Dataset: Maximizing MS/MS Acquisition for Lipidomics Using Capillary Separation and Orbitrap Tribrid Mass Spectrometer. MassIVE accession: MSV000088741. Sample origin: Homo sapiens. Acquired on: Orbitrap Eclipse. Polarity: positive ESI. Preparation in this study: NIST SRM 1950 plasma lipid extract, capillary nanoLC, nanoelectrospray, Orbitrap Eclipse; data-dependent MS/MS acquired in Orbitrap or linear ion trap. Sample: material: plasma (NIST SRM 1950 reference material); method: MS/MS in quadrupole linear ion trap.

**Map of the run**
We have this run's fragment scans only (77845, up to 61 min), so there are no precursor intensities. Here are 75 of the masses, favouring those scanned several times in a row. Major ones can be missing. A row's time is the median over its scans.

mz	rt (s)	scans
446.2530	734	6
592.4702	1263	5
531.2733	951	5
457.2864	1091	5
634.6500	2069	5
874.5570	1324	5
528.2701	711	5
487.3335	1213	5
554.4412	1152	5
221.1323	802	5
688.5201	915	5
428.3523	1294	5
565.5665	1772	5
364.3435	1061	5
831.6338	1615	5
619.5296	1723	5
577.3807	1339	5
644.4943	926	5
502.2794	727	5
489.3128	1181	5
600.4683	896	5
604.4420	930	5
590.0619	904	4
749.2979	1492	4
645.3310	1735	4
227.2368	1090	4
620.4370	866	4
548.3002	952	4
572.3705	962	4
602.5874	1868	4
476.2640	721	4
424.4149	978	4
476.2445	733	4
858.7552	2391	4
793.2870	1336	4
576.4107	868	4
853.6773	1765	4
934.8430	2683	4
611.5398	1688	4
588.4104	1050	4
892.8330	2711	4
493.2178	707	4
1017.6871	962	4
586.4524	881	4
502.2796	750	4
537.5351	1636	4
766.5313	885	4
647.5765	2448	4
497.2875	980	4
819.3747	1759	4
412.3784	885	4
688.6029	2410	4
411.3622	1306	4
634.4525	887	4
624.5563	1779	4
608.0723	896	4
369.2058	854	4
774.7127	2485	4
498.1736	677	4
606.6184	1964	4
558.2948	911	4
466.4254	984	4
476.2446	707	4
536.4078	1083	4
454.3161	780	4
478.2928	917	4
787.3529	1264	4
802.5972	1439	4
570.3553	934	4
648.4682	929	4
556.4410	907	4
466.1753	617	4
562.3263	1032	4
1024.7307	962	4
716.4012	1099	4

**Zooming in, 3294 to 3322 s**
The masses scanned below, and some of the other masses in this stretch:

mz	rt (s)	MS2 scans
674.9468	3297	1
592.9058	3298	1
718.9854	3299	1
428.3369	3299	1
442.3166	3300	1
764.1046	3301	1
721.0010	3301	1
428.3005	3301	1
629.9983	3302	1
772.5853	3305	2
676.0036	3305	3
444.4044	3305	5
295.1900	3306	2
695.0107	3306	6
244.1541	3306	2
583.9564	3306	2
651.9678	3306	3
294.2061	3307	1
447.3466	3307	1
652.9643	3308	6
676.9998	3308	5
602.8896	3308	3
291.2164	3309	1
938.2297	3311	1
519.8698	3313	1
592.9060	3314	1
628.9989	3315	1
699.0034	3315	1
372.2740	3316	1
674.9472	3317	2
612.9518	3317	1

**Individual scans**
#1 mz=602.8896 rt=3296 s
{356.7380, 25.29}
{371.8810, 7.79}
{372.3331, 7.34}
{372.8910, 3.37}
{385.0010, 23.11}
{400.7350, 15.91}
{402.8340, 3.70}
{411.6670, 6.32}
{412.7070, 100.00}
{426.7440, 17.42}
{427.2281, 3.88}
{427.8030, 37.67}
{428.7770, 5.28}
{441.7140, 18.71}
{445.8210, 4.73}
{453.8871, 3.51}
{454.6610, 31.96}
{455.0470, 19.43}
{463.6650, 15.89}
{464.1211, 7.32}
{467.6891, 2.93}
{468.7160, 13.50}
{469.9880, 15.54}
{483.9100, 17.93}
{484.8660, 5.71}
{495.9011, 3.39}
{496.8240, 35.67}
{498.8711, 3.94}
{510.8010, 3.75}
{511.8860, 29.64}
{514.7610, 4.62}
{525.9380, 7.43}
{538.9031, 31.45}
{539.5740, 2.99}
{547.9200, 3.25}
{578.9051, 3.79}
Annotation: Reads as inorganic or metal-containing ion. (p = 0.65)

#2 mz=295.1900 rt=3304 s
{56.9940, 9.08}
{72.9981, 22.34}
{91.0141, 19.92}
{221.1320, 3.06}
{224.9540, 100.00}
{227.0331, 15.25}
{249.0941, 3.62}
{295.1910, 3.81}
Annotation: Reads as siloxane background ion. A better scan would help confirm this. (p = 0.93)

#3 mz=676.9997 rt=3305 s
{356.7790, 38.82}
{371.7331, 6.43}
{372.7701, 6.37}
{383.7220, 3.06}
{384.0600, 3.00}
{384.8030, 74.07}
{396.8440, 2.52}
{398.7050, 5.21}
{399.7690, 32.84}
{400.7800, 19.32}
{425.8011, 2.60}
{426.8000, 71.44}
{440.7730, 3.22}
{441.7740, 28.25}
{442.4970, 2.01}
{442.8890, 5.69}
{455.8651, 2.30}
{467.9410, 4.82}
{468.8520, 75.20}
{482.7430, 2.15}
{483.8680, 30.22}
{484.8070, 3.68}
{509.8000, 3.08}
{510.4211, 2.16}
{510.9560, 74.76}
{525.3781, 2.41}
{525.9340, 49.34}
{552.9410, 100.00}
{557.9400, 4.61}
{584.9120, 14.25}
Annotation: Reads as inorganic or metal-containing ion. (p = 0.65)

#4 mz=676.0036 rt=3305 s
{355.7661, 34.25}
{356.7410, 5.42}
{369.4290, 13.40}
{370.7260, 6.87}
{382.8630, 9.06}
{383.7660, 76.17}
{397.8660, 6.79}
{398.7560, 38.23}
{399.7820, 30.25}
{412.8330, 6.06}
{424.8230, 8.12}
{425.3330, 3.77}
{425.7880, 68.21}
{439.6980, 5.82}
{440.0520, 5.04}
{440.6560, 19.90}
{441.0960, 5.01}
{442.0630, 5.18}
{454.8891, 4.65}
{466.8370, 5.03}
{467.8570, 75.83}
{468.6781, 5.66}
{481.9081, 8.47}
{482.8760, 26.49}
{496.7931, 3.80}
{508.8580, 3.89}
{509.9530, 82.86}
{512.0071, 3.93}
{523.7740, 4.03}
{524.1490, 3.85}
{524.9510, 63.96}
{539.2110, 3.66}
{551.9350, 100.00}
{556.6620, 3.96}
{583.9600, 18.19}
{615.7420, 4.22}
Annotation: Reads as inorganic or metal-containing ion. (p = 0.65)

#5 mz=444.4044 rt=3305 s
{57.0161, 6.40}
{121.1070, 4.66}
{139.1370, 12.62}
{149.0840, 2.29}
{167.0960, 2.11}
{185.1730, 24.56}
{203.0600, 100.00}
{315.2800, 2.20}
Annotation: Ion formula C26H54NO4+; adduct and structure open. A better scan would help confirm this. Some main peaks are unassigned, so the spectrum may be mixed.

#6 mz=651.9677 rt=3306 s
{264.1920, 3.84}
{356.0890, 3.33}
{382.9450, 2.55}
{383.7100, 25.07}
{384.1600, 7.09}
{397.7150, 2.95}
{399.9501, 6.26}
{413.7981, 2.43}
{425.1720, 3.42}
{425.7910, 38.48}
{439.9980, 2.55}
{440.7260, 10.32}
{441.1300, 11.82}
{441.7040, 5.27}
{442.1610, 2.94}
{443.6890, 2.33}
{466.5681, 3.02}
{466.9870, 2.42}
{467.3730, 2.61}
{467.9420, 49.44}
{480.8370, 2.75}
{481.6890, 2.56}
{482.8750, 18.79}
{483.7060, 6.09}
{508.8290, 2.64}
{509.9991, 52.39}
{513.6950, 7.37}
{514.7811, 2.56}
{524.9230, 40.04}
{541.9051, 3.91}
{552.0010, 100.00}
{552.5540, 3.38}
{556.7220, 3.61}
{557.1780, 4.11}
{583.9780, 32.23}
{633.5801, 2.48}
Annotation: Reads as inorganic or metal-containing ion. (p = 0.65)

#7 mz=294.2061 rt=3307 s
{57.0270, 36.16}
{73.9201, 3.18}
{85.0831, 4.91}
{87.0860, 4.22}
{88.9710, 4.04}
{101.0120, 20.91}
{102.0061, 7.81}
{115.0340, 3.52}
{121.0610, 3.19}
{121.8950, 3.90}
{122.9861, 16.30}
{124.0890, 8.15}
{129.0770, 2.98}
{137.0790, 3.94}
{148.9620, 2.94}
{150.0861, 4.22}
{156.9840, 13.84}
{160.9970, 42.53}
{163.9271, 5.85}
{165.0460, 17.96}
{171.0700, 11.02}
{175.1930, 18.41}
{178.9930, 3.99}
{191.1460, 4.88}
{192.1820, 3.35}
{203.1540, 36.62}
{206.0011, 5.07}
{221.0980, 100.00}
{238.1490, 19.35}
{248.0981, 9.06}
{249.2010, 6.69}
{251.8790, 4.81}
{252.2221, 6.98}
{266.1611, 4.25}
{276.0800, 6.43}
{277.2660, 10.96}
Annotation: Best ion formula, uncertain: C17H28NO3+. A better scan would help confirm this. Some main peaks are unassigned, so the spectrum may be mixed.

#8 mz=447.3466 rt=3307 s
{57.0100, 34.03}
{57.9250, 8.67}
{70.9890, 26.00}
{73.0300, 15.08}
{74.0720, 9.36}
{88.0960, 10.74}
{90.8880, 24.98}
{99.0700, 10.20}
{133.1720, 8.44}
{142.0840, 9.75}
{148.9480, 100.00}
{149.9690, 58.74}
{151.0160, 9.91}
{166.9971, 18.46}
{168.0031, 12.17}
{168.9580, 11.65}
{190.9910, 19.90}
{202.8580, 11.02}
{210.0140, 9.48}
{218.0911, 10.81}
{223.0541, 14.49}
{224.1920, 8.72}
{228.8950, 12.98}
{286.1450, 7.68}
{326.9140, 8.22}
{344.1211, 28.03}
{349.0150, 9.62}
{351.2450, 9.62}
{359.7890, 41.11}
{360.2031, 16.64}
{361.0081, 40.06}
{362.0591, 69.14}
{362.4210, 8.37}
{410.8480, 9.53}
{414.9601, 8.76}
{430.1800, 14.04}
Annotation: Best ion formula, uncertain: C28H47O4+. Some main peaks are unassigned, so the spectrum may be mixed.

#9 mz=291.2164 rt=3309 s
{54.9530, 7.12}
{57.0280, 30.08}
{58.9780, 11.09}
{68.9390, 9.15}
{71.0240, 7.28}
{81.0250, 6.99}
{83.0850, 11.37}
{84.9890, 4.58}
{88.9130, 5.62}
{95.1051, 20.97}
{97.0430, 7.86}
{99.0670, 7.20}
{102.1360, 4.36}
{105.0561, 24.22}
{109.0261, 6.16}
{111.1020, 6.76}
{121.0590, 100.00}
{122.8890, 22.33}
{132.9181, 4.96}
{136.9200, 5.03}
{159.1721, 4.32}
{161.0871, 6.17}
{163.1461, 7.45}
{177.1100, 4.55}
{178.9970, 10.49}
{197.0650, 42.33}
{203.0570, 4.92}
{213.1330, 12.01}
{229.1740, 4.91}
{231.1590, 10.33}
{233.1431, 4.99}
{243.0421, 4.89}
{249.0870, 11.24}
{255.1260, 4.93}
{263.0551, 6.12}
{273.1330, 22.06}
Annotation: Formula: undetermined. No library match.

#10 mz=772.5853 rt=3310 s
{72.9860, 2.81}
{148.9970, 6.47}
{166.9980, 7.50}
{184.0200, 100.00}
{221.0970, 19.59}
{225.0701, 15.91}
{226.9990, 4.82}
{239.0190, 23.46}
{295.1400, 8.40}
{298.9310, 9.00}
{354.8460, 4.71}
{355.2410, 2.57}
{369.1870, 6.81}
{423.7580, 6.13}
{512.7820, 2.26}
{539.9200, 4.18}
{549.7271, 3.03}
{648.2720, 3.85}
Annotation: Best ion formula, uncertain: C43H83NO8P+.

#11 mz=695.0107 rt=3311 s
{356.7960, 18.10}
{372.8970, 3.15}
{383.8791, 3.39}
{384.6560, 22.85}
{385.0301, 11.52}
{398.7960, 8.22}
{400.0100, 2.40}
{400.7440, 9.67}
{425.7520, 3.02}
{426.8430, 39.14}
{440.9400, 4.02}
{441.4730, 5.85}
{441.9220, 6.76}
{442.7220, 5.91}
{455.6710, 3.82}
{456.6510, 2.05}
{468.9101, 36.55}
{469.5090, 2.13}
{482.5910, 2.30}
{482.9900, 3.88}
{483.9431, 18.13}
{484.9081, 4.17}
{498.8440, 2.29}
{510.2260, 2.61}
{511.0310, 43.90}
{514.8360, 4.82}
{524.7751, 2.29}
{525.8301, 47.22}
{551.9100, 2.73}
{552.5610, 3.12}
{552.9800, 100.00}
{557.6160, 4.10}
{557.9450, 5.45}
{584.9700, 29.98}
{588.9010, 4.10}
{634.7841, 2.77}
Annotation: Reads as inorganic or metal-containing ion. (p = 0.65)

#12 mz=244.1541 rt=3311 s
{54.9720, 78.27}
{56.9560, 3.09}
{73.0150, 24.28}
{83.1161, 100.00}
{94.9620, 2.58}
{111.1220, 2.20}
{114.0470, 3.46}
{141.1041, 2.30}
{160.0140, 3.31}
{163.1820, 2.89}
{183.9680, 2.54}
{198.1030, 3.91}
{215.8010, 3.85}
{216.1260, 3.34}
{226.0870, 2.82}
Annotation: Ion formula C12H22NO4+; adduct and structure open. A better scan would help confirm this. Some main peaks are unassigned, so the spectrum may be mixed.

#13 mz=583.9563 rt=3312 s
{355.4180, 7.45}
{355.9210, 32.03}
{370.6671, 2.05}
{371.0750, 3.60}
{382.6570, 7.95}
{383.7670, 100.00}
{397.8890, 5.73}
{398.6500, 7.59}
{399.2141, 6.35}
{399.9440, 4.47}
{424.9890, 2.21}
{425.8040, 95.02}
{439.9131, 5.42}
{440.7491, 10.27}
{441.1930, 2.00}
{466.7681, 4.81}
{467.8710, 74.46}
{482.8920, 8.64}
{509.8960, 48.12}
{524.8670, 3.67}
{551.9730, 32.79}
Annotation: Reads as inorganic or metal-containing ion. (p = 0.65)

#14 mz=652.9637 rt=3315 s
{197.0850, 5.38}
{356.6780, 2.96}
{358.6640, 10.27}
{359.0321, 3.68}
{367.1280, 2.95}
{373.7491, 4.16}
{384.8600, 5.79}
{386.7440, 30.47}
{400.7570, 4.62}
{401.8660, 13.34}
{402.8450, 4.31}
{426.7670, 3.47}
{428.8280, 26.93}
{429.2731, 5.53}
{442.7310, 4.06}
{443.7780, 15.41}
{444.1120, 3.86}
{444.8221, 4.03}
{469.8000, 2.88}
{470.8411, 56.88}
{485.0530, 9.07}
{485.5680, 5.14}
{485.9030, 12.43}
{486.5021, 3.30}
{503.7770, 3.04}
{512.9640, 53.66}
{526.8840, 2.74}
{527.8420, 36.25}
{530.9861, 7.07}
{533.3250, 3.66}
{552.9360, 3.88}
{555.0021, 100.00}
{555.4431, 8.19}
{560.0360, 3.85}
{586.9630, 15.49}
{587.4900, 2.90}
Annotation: Reads as inorganic or metal-containing ion. (p = 0.65)

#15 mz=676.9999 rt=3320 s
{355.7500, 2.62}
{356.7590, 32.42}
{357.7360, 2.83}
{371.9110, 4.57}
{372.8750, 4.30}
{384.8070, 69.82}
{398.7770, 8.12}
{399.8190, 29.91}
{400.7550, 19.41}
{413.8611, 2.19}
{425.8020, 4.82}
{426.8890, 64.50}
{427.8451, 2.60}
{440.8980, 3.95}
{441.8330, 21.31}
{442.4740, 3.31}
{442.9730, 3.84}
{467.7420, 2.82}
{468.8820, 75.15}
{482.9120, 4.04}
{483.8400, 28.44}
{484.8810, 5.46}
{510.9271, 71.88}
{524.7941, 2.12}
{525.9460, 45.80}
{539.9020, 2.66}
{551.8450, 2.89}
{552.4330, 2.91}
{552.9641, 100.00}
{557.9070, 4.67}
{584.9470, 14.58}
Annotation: Reads as inorganic or metal-containing ion. (p = 0.65)

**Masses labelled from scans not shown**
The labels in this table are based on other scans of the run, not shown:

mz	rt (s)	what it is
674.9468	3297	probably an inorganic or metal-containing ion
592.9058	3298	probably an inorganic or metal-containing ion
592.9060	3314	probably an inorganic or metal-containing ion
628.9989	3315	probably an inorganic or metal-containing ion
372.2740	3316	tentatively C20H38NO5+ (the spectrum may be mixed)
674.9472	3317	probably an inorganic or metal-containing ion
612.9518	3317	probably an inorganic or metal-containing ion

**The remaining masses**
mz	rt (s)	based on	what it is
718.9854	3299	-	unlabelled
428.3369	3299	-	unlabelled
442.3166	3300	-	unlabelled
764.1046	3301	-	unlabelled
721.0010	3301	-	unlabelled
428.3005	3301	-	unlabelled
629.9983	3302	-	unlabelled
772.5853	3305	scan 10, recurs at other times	tentatively C43H83NO8P+ (perhaps background, or a peak's tail)
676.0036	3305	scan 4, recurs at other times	probably an inorganic or metal-containing ion (perhaps background, or a peak's tail)
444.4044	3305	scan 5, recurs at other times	probably C26H54NO4+ (the spectrum may be mixed) (perhaps background, or a peak's tail)
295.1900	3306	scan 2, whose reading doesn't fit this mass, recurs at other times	unlabelled (perhaps background, or a peak's tail)
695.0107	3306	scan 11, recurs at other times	probably an inorganic or metal-containing ion (perhaps background, or a peak's tail)
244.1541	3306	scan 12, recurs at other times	probably C12H22NO4+ (the spectrum may be mixed) (perhaps background, or a peak's tail)
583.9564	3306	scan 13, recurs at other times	probably an inorganic or metal-containing ion (perhaps background, or a peak's tail)
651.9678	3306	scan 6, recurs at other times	probably an inorganic or metal-containing ion (perhaps background, or a peak's tail)
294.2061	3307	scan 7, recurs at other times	tentatively C17H28NO3+ (the spectrum may be mixed) (perhaps background, or a peak's tail)
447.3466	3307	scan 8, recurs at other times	tentatively C28H47O4+ (the spectrum may be mixed) (perhaps background, or a peak's tail)
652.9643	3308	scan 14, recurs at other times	probably an inorganic or metal-containing ion (perhaps background, or a peak's tail)
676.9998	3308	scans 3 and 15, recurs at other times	probably an inorganic or metal-containing ion (perhaps background, or a peak's tail)
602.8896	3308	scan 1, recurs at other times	probably an inorganic or metal-containing ion (perhaps background, or a peak's tail)
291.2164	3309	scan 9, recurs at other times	unlabelled (perhaps background, or a peak's tail)
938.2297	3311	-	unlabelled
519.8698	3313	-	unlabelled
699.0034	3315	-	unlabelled